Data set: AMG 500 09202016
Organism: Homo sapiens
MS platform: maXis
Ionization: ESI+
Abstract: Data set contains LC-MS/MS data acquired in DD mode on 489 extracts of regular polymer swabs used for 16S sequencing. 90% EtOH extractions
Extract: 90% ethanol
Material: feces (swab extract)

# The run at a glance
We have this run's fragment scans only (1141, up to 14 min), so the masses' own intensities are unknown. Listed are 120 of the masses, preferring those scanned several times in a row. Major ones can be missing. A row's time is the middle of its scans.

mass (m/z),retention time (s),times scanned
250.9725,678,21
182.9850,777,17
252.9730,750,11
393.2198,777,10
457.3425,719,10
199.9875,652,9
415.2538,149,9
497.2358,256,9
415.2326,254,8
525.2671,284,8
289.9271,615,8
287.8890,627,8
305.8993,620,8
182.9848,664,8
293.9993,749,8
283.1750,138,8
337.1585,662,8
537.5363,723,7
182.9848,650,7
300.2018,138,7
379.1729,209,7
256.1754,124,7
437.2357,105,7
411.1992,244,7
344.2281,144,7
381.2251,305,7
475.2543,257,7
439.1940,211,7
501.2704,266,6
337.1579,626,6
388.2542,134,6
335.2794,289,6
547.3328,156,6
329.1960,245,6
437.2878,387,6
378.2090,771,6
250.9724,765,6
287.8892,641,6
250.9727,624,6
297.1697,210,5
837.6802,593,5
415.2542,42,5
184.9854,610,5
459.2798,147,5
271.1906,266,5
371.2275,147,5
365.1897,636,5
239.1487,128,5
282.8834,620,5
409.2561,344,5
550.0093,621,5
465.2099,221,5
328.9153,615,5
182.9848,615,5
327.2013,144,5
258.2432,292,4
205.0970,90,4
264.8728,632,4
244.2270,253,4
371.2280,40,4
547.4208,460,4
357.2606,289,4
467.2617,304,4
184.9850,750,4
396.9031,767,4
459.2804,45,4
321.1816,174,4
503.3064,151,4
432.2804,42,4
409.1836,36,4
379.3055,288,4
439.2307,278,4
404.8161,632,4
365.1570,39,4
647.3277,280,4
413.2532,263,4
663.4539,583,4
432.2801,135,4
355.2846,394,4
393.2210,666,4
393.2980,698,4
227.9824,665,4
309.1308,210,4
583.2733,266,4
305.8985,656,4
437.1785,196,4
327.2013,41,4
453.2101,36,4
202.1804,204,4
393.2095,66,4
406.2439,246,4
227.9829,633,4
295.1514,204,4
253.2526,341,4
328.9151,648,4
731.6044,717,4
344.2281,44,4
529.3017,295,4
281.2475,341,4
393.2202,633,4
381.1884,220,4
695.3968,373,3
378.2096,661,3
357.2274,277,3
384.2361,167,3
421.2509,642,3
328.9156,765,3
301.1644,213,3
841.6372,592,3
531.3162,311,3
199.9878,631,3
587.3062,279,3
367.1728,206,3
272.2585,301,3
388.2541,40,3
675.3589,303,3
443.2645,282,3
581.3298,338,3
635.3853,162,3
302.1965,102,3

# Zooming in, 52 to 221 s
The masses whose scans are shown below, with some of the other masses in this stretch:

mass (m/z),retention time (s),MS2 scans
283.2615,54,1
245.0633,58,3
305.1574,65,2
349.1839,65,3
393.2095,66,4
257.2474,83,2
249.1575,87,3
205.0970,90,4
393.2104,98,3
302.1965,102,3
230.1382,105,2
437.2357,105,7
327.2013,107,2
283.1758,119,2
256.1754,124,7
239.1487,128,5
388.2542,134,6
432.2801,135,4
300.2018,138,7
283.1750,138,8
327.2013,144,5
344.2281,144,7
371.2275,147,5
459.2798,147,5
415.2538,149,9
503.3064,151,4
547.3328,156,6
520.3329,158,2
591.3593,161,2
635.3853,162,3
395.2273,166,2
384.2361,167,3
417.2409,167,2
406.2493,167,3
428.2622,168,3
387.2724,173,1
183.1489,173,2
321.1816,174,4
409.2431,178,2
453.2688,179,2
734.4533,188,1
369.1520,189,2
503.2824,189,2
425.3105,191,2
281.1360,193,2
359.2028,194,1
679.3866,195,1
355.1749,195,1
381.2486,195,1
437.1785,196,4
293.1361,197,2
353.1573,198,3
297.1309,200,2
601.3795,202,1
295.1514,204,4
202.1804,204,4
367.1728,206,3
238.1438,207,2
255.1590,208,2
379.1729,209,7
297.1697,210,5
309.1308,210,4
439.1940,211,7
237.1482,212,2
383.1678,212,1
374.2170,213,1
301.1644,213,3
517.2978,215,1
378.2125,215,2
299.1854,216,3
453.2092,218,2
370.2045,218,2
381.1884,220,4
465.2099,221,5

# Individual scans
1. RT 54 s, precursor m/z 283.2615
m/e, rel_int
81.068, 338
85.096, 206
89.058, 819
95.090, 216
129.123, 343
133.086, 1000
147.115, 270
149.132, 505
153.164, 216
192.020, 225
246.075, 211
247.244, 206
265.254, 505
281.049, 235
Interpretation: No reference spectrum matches. No confident formula. By mass alone: 89.058 C4H9O2+.

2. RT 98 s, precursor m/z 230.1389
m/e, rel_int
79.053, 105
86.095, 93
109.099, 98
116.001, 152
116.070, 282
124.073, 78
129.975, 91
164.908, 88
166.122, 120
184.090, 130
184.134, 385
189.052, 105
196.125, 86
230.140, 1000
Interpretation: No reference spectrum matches. No confident formula. Mass differences fit CH2O2 + H2O to 166.122. By mass alone: 166.122 C10H16NO+, 116.070 C5H10NO2+.

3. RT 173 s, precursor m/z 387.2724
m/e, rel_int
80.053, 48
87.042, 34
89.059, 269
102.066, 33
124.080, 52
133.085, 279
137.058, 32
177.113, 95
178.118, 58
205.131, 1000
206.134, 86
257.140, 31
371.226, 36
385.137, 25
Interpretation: The ion is C20H36N4NaO2+. A better scan would help confirm this.
Fragment ions:
- 205.131 C10H18N2NaO+

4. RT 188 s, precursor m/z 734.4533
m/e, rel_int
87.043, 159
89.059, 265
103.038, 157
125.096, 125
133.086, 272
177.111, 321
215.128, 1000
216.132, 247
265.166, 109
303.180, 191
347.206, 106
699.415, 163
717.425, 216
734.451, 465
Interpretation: The ion is C33H68NO16+.
Fragment ions:
- 734.451 C33H68NO16+ precursor
- 717.425 C33H65O16+
- 699.415 C33H63O15+
- 347.206 C17H31O7+
- 303.180 C15H27O6+
- 265.166 C15H23NO3+•
- 215.128 C14H17NO+•
- 177.111 C8H17O4+
- 133.086 C6H13O3+
- 125.096 C8H13O+
- 103.038 C4H7O3+
- 89.059 C4H9O2+
- 87.043 C4H7O2+

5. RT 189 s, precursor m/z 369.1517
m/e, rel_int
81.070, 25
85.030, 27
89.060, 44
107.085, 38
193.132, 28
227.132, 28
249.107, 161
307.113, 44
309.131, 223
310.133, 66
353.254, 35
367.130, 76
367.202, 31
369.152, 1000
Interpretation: Best ion formula, uncertain: C16H26NaO8+.

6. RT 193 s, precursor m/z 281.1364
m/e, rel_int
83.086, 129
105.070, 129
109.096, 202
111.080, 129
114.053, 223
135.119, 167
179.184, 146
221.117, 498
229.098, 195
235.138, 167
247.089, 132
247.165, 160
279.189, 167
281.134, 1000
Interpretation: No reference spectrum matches. No confident formula. By mass alone: 105.070 C8H9+.

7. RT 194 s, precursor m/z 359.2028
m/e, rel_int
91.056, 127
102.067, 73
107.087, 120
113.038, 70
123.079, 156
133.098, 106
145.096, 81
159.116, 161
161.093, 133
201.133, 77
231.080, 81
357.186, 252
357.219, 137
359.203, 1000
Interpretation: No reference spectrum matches. No confident formula. By mass alone: 159.116 C12H15+, 145.096 C6H13N2O2+, 113.038 C9H5+.

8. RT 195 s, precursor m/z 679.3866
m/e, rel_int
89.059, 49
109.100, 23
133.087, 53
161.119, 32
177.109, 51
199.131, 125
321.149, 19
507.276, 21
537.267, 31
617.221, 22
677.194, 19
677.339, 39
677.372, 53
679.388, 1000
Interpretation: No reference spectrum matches. No confident formula. By mass alone: 109.100 C8H13+, 89.059 C4H9O2+.

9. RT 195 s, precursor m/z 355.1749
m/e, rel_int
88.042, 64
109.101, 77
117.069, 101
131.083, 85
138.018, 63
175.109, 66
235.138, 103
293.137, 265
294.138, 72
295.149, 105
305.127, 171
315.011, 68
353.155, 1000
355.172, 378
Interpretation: Best ion formula, uncertain: C18H27O7+. A better scan would help confirm this. Some main peaks are unassigned, so the spectrum may be mixed.

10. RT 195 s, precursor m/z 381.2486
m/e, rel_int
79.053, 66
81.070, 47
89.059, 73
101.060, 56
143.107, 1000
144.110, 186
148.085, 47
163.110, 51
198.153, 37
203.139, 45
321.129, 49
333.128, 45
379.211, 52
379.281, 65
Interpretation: Best ion formula, uncertain: C18H37O8+.

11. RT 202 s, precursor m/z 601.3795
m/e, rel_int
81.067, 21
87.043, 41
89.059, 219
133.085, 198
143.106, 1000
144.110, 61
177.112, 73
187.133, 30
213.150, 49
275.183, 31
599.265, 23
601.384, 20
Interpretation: Best ion formula, uncertain: C28H57O13+.
Structure candidates for C28H56O13 [M+H]+, most likely first:
- 0.48 CCCCCC(=O)OCCOCCOCCOCCOCCOCCOCCOCCOCCOCCOCCO
- 0.52 not listed
Fragment ions:
- 177.112 C8H17O4+
- 143.106 C8H15O2+
- 133.085 C6H13O3+
- 89.059 C4H9O2+
- 87.043 C4H7O2+

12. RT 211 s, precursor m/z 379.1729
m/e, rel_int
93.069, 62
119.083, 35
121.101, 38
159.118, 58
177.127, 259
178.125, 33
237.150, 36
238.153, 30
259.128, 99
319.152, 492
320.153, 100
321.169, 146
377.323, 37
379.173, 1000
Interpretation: Ion C18H28NaO7+, likely [M+Na]+ of C18H28O7; structure open.
Fragment ions:
- 379.173 C18H28NaO7+ precursor
- 321.169 C18H25O5+
- 259.128 C14H20NaO3+
- 177.127 C12H17O+
- 121.101 C9H13+
- 93.069 C7H9+

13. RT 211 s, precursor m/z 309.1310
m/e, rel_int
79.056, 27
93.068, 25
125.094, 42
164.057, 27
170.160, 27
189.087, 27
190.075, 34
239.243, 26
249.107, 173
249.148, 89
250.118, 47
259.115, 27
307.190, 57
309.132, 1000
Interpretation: Best ion formula, uncertain: C14H22NaO6+.

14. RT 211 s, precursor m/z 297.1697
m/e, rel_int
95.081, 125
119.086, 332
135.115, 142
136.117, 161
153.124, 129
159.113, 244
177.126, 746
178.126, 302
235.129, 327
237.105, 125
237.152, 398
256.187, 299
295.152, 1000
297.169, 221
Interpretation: Ion C16H25O5+, likely [M+H]+ of C16H24O5; structure open.

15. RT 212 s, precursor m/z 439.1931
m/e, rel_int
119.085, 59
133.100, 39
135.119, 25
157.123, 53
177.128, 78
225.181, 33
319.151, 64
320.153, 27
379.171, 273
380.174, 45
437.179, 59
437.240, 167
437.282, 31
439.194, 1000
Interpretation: Ion C20H32NaO9+, likely [M+Na]+ of C20H32O9; structure open.
Structure candidates for C20H32O9 [M+Na]+, most likely first:
- 0.08 CCCCC(OC(C)=O)C(OC(C)=O)C(OC(C)=O)C(CCCC=O)OC(C)=O
- 0.07 CC(=O)OC(C)CC(CC(CC1CC(OC(C)=O)CCO1)OC(C)=O)OC(C)=O
- 0.85 not listed
Fragment ions:
- 439.194 C20H32NaO9+ precursor
- 379.171 C18H28NaO7+
- 225.181 C12H26NaO2+
- 177.128 C12H17O+
- 133.100 C10H13+
- 119.085 C9H11+

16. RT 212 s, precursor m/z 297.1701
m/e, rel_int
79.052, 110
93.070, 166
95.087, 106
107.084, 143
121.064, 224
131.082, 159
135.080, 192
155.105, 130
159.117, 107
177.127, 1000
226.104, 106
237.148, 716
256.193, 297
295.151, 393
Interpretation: Ion C16H25O5+, likely [M+H]+ of C16H24O5; structure open.
Fragment ions:
- 237.148 C14H21O3+
- 177.127 C12H17O+
- 159.117 C12H15+
- 135.080 C9H11O+
- 121.064 C8H9O+
- 107.084 C8H11+
- 93.070 C7H9+

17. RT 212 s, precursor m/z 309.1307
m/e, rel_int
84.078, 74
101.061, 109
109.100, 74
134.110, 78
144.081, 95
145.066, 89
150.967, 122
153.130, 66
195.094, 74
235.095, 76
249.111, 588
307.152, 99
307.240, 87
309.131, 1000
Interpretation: Best ion formula, uncertain: C14H22NaO6+.

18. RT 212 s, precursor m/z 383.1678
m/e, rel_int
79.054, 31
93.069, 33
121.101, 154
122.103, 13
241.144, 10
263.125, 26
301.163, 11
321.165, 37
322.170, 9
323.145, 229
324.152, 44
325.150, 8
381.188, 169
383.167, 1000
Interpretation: Ion C17H28NaO8+, likely [M+Na]+ of C17H28O8; structure open. Class: Carboxylic acids and derivatives.
Structure candidates for C17H28O8 [M+Na]+, most likely first:
- 0.25 4,6,8-triacetyloxynonan-2-yl acetate, CC(=O)OC(C)CC(CC(CC(C)OC(C)=O)OC(C)=O)OC(C)=O
- 0.23 [5-acetyloxy-3,3-bis(2-acetyloxyethyl)pentyl] acetate, CC(=O)OCCC(CCOC(C)=O)(CCOC(C)=O)CCOC(C)=O
- 0.08 [(2R,3R,4R,5S)-3,4,5-triacetyloxynonan-2-yl] acetate, CCCCC(OC(C)=O)C(OC(C)=O)C(OC(C)=O)C(C)OC(C)=O
- 0.44 not listed
Fragment ions:
- 383.167 C17H28NaO8+ precursor
- 323.145 C15H24NaO6+
- 321.165 C16H26NaO5+
- 301.163 C15H25O6+
- 241.144 C13H21O4+
- 121.101 C9H13+
- 93.069 C7H9+
- 79.054 C6H7+

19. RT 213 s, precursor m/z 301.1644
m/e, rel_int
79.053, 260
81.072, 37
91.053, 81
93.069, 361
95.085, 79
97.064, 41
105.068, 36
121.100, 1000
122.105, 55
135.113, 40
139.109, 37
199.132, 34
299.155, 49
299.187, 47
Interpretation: Ion C15H25O6+, likely [M+H]+ of C15H24O6; structure open.
Fragment ions:
- 121.100 C9H13+
- 97.064 C6H9O+
- 95.085 C7H11+
- 93.069 C7H9+
- 91.053 C7H7+
- 79.053 C6H7+

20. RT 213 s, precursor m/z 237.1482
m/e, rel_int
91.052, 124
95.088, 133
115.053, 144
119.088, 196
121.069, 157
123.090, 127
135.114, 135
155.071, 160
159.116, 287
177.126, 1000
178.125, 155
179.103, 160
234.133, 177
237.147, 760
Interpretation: The ion is C14H21O3+.

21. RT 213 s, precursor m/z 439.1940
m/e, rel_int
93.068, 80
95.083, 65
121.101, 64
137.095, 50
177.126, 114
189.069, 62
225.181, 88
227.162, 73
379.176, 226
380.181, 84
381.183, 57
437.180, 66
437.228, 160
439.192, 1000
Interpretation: Best ion formula, uncertain: C20H32NaO9+. A better scan would help confirm this.

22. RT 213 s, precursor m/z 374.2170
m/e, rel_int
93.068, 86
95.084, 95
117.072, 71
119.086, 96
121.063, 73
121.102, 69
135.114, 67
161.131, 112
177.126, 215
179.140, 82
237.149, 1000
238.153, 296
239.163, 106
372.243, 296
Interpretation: Comes out with scan 12, and the two masses fit one molecule, C18H28O7, as [M+Na]+ there and [M+NH4]+ here. That would make the ion C18H32NO7+.
Fragment ions:
- 239.163 C14H23O3+
- 237.149 C14H21O3+
- 177.126 C12H17O+
- 161.131 C12H17+
- 121.102 C9H13+
- 95.084 C7H11+
- 93.068 C7H9+

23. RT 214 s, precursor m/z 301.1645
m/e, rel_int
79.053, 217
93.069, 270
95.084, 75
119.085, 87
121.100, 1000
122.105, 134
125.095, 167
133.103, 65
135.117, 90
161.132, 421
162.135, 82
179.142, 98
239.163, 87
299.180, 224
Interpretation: Ion C15H25O6+, likely [M+H]+ of C15H24O6; structure open.
Fragment ions:
- 239.163 C14H23O3+
- 179.142 C12H19O+
- 161.132 C12H17+
- 135.117 C10H15+
- 125.095 C8H13O+
- 121.100 C9H13+
- 119.085 C9H11+
- 93.069 C7H9+
- 79.053 C6H7+

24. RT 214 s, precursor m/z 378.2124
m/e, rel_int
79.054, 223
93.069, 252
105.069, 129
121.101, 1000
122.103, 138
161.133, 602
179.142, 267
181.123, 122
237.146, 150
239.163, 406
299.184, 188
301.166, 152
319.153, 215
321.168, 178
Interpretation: Comes out with scan 18, and the two masses fit one molecule, C17H28O8, as [M+Na]+ there and [M+NH4]+ here. That would make the ion C17H32NO8+.
Structure candidates for C17H28O8 [M+NH4]+, most likely first:
- 0.14 [5-acetyloxy-3,3-bis(2-acetyloxyethyl)pentyl] acetate, CC(=O)OCCC(CCOC(C)=O)(CCOC(C)=O)CCOC(C)=O
- 0.11 4,6,8-triacetyloxynonan-2-yl acetate, CC(=O)OC(C)CC(CC(CC(C)OC(C)=O)OC(C)=O)OC(C)=O
- 0.06 [(2R,3R,4R,5S)-3,4,5-triacetyloxynonan-2-yl] acetate, CCCCC(OC(C)=O)C(OC(C)=O)C(OC(C)=O)C(C)OC(C)=O
- 0.03 CC(=O)OCC(CCCCCC(COC(C)=O)OC(C)=O)OC(C)=O (in silico)
- 0.66 not listed
Fragment ions:
- 299.184 C16H27O5+
- 239.163 C14H23O3+
- 237.146 C14H21O3+
- 181.123 C11H17O2+
- 179.142 C12H19O+
- 121.101 C9H13+
- 105.069 C8H9+
- 93.069 C7H9+
- 79.054 C6H7+

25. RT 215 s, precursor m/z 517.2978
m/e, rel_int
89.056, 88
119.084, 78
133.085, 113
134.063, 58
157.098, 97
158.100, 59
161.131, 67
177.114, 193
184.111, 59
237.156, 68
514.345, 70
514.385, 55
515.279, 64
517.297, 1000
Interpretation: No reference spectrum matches. No confident formula. By mass alone: 161.131 C12H17+.

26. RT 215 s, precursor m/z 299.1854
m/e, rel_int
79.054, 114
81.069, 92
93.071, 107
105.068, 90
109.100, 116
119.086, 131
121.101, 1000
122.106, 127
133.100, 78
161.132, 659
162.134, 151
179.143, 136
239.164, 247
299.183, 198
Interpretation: Ion C16H27O5+, likely [M+H]+ of C16H26O5; structure open.
Fragment ions:
- 299.183 C16H27O5+ precursor
- 239.164 C14H23O3+
- 179.143 C12H19O+
- 161.132 C12H17+
- 133.100 C10H13+
- 121.101 C9H13+
- 109.100 C8H13+
- 81.069 C6H9+
- 79.054 C6H7+

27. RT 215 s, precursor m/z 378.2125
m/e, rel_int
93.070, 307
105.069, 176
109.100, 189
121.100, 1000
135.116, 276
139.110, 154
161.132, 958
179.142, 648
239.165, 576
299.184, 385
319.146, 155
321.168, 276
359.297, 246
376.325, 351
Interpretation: Comes out with scan 18, and the two masses fit one molecule, C17H28O8, as [M+Na]+ there and [M+NH4]+ here. So this ion is probably C17H32NO8+.
Structure candidates for C17H28O8 [M+NH4]+, most likely first:
- 0.13 [5-acetyloxy-3,3-bis(2-acetyloxyethyl)pentyl] acetate, CC(=O)OCCC(CCOC(C)=O)(CCOC(C)=O)CCOC(C)=O
- 0.10 4,6,8-triacetyloxynonan-2-yl acetate, CC(=O)OC(C)CC(CC(CC(C)OC(C)=O)OC(C)=O)OC(C)=O
- 0.05 [(2R,3R,4R,5S)-3,4,5-triacetyloxynonan-2-yl] acetate, CCCCC(OC(C)=O)C(OC(C)=O)C(OC(C)=O)C(C)OC(C)=O
- 0.72 not listed
Fragment ions:
- 299.184 C16H27O5+
- 239.165 C14H23O3+
- 179.142 C12H19O+
- 161.132 C12H17+
- 135.116 C10H15+
- 121.100 C9H13+
- 109.100 C8H13+
- 105.069 C8H9+
- 93.070 C7H9+

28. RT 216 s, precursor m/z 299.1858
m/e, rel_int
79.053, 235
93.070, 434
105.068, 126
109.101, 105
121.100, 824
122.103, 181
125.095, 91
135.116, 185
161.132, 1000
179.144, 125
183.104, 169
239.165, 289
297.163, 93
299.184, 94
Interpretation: Ion C16H27O5+, likely [M+H]+ of C16H26O5; structure open.
Structure candidates for C16H26O5 [M+H]+, most likely first:
- 0.21 COC1OC(OC(C)=O)C23OCCC2C(C)CCC3C1C
- 0.17 CC(=O)OCCCC(=O)C1(C)CC(OC(C)=O)CC1(C)C
- 0.62 not listed
Fragment ions:
- 299.184 C16H27O5+ precursor
- 161.132 C12H17+
- 135.116 C10H15+
- 125.095 C8H13O+
- 121.100 C9H13+
- 109.101 C8H13+
- 93.070 C7H9+
- 79.053 C6H7+

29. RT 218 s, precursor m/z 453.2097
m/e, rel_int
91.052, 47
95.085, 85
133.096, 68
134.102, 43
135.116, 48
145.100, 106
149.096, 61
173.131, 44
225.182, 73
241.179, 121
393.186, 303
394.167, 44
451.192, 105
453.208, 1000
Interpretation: Best ion formula, uncertain: C21H34NaO9+.
Structure candidates for C21H34O9 [M+Na]+, most likely first:
- 0.10 CC(=O)OC1CC(C)(C)C(=C=CC(C)OC2OC(CO)C(O)C(O)C2O)C(C)(O)C1
- 0.90 not listed
Fragment ions:
- 453.208 C21H34NaO9+ precursor
- 393.186 C19H30NaO7+
- 241.179 C14H25O3+
- 225.182 C12H26NaO2+
- 173.131 C13H17+
- 149.096 C10H13O+
- 145.100 C11H13+
- 135.116 C10H15+
- 95.085 C7H11+

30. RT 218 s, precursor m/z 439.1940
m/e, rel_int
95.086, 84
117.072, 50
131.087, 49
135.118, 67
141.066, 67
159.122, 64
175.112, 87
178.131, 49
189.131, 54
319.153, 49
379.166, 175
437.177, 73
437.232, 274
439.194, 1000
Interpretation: Best ion formula, uncertain: C20H32NaO9+. A better scan would help confirm this.

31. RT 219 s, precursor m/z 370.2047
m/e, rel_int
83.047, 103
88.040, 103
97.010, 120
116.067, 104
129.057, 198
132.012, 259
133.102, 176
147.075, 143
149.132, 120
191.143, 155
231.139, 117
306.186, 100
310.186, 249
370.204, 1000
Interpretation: Best ion formula, uncertain: C19H32NO4S+.

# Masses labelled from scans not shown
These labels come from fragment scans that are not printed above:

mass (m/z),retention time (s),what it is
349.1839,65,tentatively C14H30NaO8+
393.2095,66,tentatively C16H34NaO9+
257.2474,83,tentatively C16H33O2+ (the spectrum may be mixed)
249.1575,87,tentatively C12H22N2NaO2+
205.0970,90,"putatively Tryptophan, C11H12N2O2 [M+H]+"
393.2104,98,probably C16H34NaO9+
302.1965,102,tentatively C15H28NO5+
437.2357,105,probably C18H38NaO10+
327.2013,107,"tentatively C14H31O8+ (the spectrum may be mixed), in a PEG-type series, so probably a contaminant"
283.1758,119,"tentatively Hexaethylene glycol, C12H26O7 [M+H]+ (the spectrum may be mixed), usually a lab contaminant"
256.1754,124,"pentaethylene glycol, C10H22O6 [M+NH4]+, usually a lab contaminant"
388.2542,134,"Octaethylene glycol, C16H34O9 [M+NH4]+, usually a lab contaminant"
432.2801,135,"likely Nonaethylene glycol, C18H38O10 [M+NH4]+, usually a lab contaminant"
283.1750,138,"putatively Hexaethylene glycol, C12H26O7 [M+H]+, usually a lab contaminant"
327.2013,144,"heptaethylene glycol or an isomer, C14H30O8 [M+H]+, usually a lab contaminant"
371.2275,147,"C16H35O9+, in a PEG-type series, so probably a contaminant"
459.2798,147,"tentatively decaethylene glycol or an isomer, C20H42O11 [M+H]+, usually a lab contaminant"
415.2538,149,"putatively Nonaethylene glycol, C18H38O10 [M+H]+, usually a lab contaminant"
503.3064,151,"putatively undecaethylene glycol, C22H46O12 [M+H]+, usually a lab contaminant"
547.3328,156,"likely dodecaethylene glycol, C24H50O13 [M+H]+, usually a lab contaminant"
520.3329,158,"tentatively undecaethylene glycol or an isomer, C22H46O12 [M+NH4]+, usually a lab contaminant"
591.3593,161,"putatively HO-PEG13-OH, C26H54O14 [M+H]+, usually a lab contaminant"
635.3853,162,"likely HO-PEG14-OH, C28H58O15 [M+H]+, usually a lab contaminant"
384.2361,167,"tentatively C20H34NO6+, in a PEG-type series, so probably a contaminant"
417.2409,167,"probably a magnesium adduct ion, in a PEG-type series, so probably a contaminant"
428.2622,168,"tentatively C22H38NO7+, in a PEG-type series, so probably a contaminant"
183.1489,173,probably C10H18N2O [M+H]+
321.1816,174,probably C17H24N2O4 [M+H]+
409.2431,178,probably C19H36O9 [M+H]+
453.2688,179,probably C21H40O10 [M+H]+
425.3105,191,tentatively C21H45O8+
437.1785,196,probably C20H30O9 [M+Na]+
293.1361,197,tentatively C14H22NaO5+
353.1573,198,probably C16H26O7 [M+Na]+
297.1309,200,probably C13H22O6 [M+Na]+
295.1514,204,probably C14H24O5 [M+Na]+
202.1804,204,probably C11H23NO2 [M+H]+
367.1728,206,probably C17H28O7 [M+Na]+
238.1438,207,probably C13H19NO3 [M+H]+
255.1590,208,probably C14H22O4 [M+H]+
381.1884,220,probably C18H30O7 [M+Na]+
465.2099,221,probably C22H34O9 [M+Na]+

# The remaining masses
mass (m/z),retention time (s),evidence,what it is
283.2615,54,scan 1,unassigned
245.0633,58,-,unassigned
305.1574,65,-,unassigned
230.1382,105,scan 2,unassigned
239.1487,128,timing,"probably [M+H]+ of the molecule that gives 256.1754 (pentaethylene glycol), usually a lab contaminant"
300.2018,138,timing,"probably [M+NH4]+ of the molecule that gives 283.1750 (putatively Hexaethylene glycol), usually a lab contaminant"
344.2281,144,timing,"probably [M+NH4]+ of the molecule that gives 327.2013 (heptaethylene glycol or an isomer), usually a lab contaminant"
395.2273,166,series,"probably a PEG-type polymer or detergent, in a series 44.026 Da apart in neutral mass"
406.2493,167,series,"probably a PEG-type polymer or detergent, in a series 44.026 Da apart in neutral mass"
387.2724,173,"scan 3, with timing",probably [2M+Na]+ of the molecule that gives 183.1489 (C10H18N2O)
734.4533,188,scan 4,C33H68NO16+
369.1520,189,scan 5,tentatively C16H26NaO8+
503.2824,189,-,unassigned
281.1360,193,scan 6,unassigned
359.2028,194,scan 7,unassigned
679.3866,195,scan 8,unassigned
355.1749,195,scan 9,tentatively C18H27O7+ (the spectrum may be mixed)
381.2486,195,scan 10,tentatively C18H37O8+
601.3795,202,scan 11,tentatively C28H57O13+
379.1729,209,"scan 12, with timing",probably [M+Na]+ of the molecule that gives 374.2170 (C18H28O7)
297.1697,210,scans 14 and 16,probably C16H24O5 [M+H]+
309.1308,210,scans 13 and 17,tentatively C14H22NaO6+
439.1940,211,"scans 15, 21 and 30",probably C20H32O9 [M+Na]+
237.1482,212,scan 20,probably C14H21O3+
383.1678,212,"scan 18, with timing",probably [M+Na]+ of the molecule that gives 378.2125 (C17H28O8)
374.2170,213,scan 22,probably C18H28O7 [M+NH4]+
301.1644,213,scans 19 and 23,probably C15H24O6 [M+H]+
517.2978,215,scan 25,unassigned
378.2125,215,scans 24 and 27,probably C17H28O8 [M+NH4]+
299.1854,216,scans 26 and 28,probably C16H26O5 [M+H]+
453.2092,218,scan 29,tentatively C21H34NaO9+
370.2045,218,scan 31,tentatively C19H32NO4S+

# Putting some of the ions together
- At 124 s, 2 masses probably come from one molecule, pentaethylene glycol (C10H22O6), usually a lab contaminant: 256.1754 [M+NH4]+ and 239.1487 [M+H]+.
- At 138 s, 2 masses probably come from one molecule, putatively Hexaethylene glycol (C12H26O7), usually a lab contaminant: 283.1750 [M+H]+ and 300.2018 [M+NH4]+.
- At 144 s, 2 masses probably come from one molecule, heptaethylene glycol or an isomer (C14H30O8), usually a lab contaminant: 327.2013 [M+H]+ and 344.2281 [M+NH4]+.
- At 173 s, 2 masses probably come from one molecule, C10H18N2O: 183.1489 [M+H]+ and 387.2724 [2M+Na]+.
- At 213 s, 2 masses probably come from one molecule, C18H28O7: 374.2170 [M+NH4]+ and 379.1729 [M+Na]+.
- At 215 s, 2 masses probably come from one molecule, C17H28O8: 378.2125 [M+NH4]+ and 383.1678 [M+Na]+.